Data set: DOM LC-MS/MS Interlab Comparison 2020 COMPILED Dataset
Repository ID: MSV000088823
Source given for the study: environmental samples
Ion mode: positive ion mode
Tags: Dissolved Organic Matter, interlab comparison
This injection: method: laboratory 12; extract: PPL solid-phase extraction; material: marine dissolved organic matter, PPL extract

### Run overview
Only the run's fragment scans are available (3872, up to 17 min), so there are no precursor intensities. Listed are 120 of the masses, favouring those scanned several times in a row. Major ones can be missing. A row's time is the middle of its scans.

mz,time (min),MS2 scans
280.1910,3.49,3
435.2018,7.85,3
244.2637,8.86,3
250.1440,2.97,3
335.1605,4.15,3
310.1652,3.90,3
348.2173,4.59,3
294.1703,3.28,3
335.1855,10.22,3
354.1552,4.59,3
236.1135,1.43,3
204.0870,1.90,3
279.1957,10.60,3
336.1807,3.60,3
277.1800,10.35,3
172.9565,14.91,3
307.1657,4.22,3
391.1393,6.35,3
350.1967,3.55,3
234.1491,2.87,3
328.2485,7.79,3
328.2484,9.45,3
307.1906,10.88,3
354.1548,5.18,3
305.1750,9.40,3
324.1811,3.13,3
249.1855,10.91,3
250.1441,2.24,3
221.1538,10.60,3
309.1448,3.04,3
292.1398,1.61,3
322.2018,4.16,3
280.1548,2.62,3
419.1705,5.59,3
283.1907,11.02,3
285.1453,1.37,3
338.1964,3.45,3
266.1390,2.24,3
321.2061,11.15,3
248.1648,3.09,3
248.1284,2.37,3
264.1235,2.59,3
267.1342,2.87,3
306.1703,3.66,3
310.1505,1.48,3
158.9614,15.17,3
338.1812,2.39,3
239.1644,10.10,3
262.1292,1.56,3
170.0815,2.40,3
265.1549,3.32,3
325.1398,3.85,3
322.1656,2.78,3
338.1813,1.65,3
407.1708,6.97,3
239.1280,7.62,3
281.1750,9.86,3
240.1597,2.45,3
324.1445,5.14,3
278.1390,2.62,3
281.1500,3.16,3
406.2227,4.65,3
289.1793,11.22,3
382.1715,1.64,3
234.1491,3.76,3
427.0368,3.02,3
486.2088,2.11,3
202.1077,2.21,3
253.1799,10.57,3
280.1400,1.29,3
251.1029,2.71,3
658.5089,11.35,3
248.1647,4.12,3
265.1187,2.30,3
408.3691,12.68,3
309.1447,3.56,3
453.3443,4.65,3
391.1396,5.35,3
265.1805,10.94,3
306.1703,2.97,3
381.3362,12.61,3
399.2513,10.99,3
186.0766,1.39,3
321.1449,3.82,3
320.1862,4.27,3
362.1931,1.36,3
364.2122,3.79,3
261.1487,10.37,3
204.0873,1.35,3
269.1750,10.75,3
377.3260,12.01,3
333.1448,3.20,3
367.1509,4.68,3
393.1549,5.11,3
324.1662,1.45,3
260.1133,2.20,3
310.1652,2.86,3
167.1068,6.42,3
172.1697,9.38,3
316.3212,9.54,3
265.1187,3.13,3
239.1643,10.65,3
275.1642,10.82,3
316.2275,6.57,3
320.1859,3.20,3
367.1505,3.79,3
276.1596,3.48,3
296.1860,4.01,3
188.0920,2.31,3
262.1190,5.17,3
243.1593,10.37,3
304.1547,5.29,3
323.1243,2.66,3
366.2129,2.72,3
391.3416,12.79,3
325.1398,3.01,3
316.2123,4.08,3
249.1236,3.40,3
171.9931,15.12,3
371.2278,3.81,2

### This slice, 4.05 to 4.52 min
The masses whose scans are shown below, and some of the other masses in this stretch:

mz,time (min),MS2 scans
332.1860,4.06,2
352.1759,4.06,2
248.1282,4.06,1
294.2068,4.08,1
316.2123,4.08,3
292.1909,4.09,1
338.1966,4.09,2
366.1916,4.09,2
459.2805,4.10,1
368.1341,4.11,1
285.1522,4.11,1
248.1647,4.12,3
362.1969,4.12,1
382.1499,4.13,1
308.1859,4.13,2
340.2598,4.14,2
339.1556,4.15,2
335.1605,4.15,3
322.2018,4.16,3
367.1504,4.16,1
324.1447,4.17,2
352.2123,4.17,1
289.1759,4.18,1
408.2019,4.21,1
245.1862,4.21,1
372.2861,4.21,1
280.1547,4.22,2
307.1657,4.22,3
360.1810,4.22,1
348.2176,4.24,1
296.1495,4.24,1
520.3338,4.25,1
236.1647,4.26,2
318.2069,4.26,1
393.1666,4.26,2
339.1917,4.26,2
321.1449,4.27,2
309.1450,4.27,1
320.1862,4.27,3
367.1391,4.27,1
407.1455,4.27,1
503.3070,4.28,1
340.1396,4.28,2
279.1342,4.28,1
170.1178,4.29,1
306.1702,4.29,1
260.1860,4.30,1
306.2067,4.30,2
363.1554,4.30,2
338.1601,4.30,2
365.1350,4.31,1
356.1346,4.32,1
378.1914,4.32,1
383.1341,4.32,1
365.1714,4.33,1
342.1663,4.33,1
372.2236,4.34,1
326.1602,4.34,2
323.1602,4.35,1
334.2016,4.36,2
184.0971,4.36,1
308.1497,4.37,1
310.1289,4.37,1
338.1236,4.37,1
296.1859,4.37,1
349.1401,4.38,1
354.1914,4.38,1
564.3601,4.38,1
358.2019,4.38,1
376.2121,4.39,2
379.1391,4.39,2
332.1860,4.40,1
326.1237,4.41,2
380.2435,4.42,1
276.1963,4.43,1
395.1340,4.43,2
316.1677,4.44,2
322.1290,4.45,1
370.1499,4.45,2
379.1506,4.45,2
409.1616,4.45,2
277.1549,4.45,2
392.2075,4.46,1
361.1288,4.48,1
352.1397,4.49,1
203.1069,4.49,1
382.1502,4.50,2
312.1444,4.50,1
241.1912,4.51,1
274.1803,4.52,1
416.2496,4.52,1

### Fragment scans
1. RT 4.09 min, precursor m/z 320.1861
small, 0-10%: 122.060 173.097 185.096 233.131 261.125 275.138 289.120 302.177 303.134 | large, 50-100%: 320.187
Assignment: Losses from the precursor: H2O to 302.177. Best ion formula, uncertain: C18H26NO4+. A better scan would help confirm this. Estimated probability 0.79.

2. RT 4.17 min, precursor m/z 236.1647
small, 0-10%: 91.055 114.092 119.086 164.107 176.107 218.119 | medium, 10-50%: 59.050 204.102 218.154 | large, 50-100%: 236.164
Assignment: Composition C14H22NO2+; not identified further. Estimated probability 0.99.

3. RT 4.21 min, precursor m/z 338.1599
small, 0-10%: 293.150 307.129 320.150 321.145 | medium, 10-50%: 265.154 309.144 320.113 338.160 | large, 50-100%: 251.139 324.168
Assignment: Best ion formula, uncertain: C17H24NO6+.

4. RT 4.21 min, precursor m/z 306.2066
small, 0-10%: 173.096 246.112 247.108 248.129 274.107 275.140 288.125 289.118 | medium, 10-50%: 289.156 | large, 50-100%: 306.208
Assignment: Composition C18H28NO3+; not identified further. A better scan would help confirm this.

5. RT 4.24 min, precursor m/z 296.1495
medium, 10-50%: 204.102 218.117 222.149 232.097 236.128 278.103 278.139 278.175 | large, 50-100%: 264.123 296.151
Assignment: C15H22NO5+; most likely C15H21NO5 as [M+H]+. No structure assigned. Estimated probability 0.96.

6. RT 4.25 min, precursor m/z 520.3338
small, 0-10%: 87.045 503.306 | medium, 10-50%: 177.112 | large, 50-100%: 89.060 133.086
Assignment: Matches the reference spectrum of undecaethylene glycol. Formula C22H46O12, ion [M+NH4]+, structure OCCOCCOCCOCCOCCOCCOCCOCCOCCOCCOCCO. A positional isomer or stereoisomer could give the same spectrum.

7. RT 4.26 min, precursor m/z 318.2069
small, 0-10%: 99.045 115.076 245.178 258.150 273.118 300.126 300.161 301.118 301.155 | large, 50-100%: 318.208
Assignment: Best ion formula, uncertain: C19H28NO3+. Estimated probability 0.84.

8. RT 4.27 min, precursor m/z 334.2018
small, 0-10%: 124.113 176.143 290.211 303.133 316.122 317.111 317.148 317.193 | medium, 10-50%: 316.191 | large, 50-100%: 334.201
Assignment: C19H28NO4+; most likely C19H27NO4 as [M+H]+. No structure assigned. Estimated probability 0.90.
Candidates for C19H27NO4 [M+H]+, with the chance of each:
  Drotebanol, COc1ccc2c(c1OC)C13CCN(C)C(C2)C1(O)CCC(O)C3 (0.50)
  Methiosetin, CC(O)C1C(=O)C(=C(O)C2C(C)C=CC3CCCCC32)C(=O)N1C (0.12)
  not listed (0.38)

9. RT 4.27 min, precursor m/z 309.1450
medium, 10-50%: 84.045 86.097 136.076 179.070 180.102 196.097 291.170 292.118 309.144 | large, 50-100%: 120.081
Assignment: Composition C15H21N2O5+; not identified further. Estimated probability 1.00. Class: Carboxylic acids and derivatives.

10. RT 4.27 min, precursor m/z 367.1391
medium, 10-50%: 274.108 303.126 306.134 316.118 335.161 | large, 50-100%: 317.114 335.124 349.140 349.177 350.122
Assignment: Composition C18H23O8+; not identified further. A better scan would help confirm this.

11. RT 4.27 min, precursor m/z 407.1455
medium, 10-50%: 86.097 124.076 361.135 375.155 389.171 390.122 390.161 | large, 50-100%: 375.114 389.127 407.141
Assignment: Fragments with one fitting formula: 124.076 C7H10NO+, 86.097 C5H12N+.

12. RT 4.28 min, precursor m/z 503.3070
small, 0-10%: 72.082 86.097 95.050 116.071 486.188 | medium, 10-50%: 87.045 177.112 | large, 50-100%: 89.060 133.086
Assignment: Comes out with scan 6, and together they fit one molecule, C22H46O12, as [M+NH4]+ there and [M+H]+ here. Level 3: C22H46O12 | [M+H]+ | undecaethylene glycol or isomer | OCCOCCOCCOCCOCCOCCOCCOCCOCCOCCOCCO

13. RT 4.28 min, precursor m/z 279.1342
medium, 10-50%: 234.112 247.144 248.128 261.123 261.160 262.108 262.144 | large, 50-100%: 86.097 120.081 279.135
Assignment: Losses from the precursor: NH3 to 262.108, H2O to 261.123. Best ion formula, uncertain: C14H19N2O4+. A better scan would help confirm this. Estimated probability 0.75.

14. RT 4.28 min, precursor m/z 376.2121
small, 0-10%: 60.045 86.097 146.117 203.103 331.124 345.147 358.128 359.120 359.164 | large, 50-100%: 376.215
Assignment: Composition C21H30NO5+; not identified further. Estimated probability 0.93.

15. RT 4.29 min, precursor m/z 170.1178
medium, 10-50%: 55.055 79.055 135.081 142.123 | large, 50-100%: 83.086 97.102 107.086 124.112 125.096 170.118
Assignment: Composition C9H16NO2+; not identified further. Estimated probability 1.00.
Candidates for C9H17NO3 [M+H-H2O]+, with the chance of each:
  9-amino-9-oxononanoic acid, NC(=O)CCCCCCCC(=O)O (0.10)
  not listed (0.90)

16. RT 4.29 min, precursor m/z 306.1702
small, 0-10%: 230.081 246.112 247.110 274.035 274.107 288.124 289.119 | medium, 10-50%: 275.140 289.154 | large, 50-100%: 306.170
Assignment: Composition C17H24NO4+; not identified further. A better scan would help confirm this.

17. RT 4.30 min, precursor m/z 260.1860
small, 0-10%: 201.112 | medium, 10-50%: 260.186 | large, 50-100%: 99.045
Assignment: Composition C13H26NO4+; not identified further. Estimated probability 1.00.
Candidates for C13H26NO4 [M]+, with the chance of each:
  [4-carboxy-3-(3-methylbutanoyloxy)butyl]-trimethylazanium, CC(C)CC(=O)OC(CC[N+](C)(C)C)CC(=O)O (0.06)
  (4-carboxy-3-pentanoyloxybutyl)-trimethylazanium, CCCCC(=O)OC(CC[N+](C)(C)C)CC(=O)O (0.05)
  not listed (0.89)

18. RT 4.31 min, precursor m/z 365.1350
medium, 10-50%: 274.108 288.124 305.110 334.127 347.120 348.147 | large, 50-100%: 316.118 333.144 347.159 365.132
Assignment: Reads as metal adduct ion. Estimated probability 0.59.

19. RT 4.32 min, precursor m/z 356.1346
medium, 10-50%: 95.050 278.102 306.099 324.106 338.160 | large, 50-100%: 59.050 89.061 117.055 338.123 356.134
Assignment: Best ion formula, uncertain: C16H22NO8+. Estimated probability 0.84.

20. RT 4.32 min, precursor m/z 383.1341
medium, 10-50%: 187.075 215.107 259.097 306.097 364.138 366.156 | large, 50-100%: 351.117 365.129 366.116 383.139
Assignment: Best ion formula, uncertain: C18H23O9+. Estimated probability 0.58.

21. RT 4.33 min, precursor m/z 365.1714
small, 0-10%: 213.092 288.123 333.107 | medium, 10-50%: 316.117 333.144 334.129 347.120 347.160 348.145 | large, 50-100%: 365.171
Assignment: Composition C18H25N2O6+; not identified further. Estimated probability 0.91.

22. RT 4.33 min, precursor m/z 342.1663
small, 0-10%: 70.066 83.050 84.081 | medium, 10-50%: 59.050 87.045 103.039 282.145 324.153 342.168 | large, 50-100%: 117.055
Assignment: Losses from the precursor: C2H4O2 to 282.145. Best ion formula, uncertain: C15H24N3O6+. Estimated probability 0.67.

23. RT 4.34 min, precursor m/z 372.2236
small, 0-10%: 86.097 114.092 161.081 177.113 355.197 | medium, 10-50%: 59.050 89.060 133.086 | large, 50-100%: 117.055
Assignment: [M+NH4]+ of C15H30O9, probably COC(=O)COCCOCCOCCOCCOCCOCCO. Estimated probability 0.70. Class: Carboxylic acids and derivatives.
Candidates for C15H30O9 [M+NH4]+, with the chance of each:
  COC(=O)COCCOCCOCCOCCOCCOCCO (0.70)
  O=C(O)CCOCCOCCOCCOCCOCCOCCO (0.05)
  not listed (0.25)

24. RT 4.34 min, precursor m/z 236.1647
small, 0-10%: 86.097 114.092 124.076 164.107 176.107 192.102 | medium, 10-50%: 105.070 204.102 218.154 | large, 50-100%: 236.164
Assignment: Composition C14H22NO2+; not identified further. Estimated probability 0.99.

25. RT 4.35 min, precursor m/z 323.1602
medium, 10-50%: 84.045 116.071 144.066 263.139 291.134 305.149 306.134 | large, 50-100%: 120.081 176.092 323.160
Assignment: Losses from the precursor: NH3 to 306.134, H2O to 305.149, CH4O to 291.134, C8H13NO5 to 120.081. Tentatively COC(=O)CCC(NC(=O)C(N)Cc1ccccc1)C(=O)OC or a related isomer (C16H22N2O5, [M+H]+). Estimated probability 0.52. Class: Carboxylic acids and derivatives.
Candidates for C16H22N2O5 [M+H]+, with the chance of each:
  COC(=O)CCC(NC(=O)C(N)Cc1ccccc1)C(=O)OC (0.49)
  not listed (0.51)

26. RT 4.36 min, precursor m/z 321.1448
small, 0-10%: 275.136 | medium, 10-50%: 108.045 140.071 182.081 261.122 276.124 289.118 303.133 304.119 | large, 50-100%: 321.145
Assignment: Losses from the precursor: NH3 to 304.119, CH3NO to 276.124. Composition C16H21N2O5+; not identified further. A better scan would help confirm this. Estimated probability 0.94.

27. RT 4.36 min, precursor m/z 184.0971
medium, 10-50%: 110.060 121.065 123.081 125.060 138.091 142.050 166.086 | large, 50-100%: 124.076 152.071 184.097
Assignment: C9H14NO3+; most likely C9H13NO3 as [M+H]+. No structure assigned. Estimated probability 0.76.

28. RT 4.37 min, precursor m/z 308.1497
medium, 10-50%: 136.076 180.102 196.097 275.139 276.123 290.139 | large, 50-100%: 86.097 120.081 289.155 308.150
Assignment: C16H22NO5+; most likely C16H21NO5 as [M+H]+. No structure assigned. Estimated probability 0.93.

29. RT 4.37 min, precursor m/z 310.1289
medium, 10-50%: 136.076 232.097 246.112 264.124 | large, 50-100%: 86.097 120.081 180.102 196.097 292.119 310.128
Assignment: Composition C15H20NO6+; not identified further. Estimated probability 0.99.

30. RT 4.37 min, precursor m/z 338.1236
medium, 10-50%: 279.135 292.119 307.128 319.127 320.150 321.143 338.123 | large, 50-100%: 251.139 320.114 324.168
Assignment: Losses from the precursor: H2O to 320.114, CH2O2 to 292.119. Best ion formula, uncertain: C16H20NO7+. Estimated probability 0.52.

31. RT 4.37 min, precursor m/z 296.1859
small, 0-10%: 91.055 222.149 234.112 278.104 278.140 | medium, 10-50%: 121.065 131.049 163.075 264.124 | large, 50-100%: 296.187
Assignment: C16H26NO4+; most likely C16H25NO4 as [M+H]+. No structure assigned. Estimated probability 0.72.

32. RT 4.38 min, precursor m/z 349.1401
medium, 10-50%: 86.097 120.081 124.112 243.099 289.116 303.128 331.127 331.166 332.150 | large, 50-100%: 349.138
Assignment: Reads as metal adduct ion. Estimated probability 0.52.

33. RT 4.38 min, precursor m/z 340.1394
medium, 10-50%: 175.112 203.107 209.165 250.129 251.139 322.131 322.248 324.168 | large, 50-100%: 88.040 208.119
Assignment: Losses from the precursor: H2O to 322.131. C16H22NO7+; most likely C16H21NO7 as [M+H]+. No structure assigned. Estimated probability 0.86.

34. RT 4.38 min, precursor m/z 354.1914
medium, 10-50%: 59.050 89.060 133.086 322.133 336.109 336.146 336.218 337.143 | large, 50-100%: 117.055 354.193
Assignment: Composition C18H28NO6+; not identified further. Estimated probability 0.96.

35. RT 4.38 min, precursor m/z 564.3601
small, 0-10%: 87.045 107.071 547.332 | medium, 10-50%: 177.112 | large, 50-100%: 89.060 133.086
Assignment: Neutral formula C24H50O13 ([M+NH4]+); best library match dodecaethylene glycol, SMILES OCCOCCOCCOCCOCCOCCOCCOCCOCCOCCOCCOCCO.

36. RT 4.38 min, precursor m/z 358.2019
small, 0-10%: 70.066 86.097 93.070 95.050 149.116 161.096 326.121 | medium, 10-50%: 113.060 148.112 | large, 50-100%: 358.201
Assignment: Best ion formula, uncertain: C21H28NO4+. Estimated probability 0.83.

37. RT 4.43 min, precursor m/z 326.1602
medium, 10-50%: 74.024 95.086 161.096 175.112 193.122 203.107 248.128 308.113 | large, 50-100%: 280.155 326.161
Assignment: C16H24NO6+; most likely C16H23NO6 as [M+H]+. No structure assigned. Estimated probability 0.93. Class: Carboxylic acids and derivatives.
Candidates for C16H23NO6 [M+H]+, with the chance of each:
  COC(=O)C(C)C=CC=C(C)C1CNC(C(=O)O)C1CC(=O)O (in silico) (0.08)
  CC(=CC=CC(C)(C)C(=O)O)C1CNC(C(=O)O)C1CC(=O)O (0.04)
  COC(=O)C1NCC(C(C)=CC=CC(C)C(=O)O)C1CC(=O)O (in silico) (0.03)
  COC(=O)CC1C(C(C)=CC=CC(C)C(=O)O)CNC1C(=O)O (in silico) (0.03)
  not listed (0.82)

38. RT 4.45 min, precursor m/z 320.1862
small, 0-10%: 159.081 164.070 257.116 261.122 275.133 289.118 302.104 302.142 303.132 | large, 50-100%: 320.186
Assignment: Best ion formula, uncertain: C18H26NO4+. Estimated probability 0.83.

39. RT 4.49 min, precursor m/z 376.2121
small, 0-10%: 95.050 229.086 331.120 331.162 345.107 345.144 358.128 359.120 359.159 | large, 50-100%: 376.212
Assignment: Best ion formula, uncertain: C21H30NO5+. Estimated probability 0.84.

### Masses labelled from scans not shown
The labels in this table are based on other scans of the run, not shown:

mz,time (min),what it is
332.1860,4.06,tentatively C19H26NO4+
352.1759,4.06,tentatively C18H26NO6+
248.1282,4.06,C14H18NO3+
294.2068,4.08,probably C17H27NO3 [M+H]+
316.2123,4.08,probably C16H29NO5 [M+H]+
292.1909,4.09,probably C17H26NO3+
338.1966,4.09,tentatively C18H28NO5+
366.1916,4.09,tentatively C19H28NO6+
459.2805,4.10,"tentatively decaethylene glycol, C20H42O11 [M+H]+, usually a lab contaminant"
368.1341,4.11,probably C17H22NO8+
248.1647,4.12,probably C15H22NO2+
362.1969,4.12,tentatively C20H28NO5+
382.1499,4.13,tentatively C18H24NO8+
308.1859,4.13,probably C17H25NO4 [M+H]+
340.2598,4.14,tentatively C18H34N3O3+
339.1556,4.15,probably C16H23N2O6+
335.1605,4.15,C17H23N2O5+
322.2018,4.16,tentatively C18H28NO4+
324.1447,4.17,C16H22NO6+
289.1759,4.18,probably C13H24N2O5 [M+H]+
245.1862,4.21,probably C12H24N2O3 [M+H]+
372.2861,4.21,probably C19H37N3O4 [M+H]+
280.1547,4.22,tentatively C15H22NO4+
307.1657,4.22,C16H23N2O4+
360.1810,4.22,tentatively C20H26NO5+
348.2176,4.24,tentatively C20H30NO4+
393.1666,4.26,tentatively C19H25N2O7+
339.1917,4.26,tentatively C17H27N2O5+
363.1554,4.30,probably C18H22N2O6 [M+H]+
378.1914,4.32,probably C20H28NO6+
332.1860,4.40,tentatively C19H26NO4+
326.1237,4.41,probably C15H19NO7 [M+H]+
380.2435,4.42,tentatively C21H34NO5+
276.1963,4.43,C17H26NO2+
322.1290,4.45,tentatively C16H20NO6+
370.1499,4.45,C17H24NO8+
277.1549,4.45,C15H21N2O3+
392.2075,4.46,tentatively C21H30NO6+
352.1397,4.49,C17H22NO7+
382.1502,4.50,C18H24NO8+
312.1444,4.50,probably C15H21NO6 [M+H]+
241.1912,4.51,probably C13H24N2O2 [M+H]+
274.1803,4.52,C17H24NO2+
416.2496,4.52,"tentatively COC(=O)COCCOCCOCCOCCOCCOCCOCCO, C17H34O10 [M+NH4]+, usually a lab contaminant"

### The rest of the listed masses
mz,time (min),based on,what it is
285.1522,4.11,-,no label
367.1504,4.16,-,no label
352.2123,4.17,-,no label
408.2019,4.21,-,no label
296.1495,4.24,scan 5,probably C15H21NO5 [M+H]+
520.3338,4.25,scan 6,"putatively undecaethylene glycol, C22H46O12 [M+NH4]+, usually a lab contaminant"
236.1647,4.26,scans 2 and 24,C14H22NO2+
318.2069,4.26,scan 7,tentatively C19H28NO3+
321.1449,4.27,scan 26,probably C16H21N2O5+
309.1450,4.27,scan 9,C15H21N2O5+
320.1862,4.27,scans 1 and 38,tentatively C18H26NO4+
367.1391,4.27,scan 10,probably C18H23O8+
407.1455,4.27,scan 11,no label
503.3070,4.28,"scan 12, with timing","probably [M+H]+ of the molecule that gives 520.3338 (putatively undecaethylene glycol), usually a lab contaminant"
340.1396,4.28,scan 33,probably C16H21NO7 [M+H]+
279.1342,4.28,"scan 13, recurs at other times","tentatively C14H19N2O4+ (perhaps background, or a peak's tail)"
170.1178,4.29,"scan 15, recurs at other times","C9H16NO2+ (perhaps background, or a peak's tail)"
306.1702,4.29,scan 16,probably C17H24NO4+
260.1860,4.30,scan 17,C13H26NO4+
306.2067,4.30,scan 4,probably C18H28NO3+
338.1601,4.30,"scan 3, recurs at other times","tentatively C17H24NO6+ (perhaps background, or a peak's tail)"
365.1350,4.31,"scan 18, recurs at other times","probably a metal adduct ion (perhaps background, or a peak's tail)"
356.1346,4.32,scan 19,tentatively C16H22NO8+
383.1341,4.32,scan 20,tentatively C18H23O9+
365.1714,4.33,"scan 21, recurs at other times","C18H25N2O6+ (perhaps background, or a peak's tail)"
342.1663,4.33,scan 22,tentatively C15H24N3O6+
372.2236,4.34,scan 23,"likely COC(=O)COCCOCCOCCOCCOCCOCCO, C15H30O9 [M+NH4]+, usually a lab contaminant"
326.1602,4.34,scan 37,probably C16H23NO6 [M+H]+
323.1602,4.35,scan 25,"tentatively COC(=O)CCC(NC(=O)C(N)Cc1ccccc1)C(=O)OC or an isomer, C16H22N2O5 [M+H]+"
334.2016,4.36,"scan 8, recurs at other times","probably C19H27NO4 [M+H]+ (perhaps background, or a peak's tail)"
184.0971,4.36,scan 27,probably C9H13NO3 [M+H]+
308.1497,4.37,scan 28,probably C16H21NO5 [M+H]+
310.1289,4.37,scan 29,C15H20NO6+
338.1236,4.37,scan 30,tentatively C16H20NO7+
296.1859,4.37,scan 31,probably C16H25NO4 [M+H]+
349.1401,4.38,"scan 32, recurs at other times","probably a metal adduct ion (perhaps background, or a peak's tail)"
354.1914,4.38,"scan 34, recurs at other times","C18H28NO6+ (perhaps background, or a peak's tail)"
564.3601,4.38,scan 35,"putatively dodecaethylene glycol, C24H50O13 [M+NH4]+, usually a lab contaminant"
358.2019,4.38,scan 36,tentatively C21H28NO4+
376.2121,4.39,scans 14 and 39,C21H30NO5+
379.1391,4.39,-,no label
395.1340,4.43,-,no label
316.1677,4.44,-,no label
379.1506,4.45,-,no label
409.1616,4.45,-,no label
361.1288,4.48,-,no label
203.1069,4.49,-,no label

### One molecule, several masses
- At 4.25 min, 2 masses probably come from one molecule, putatively undecaethylene glycol (C22H46O12), usually a lab contaminant: 520.3338 [M+NH4]+ and 503.3070 [M+H]+.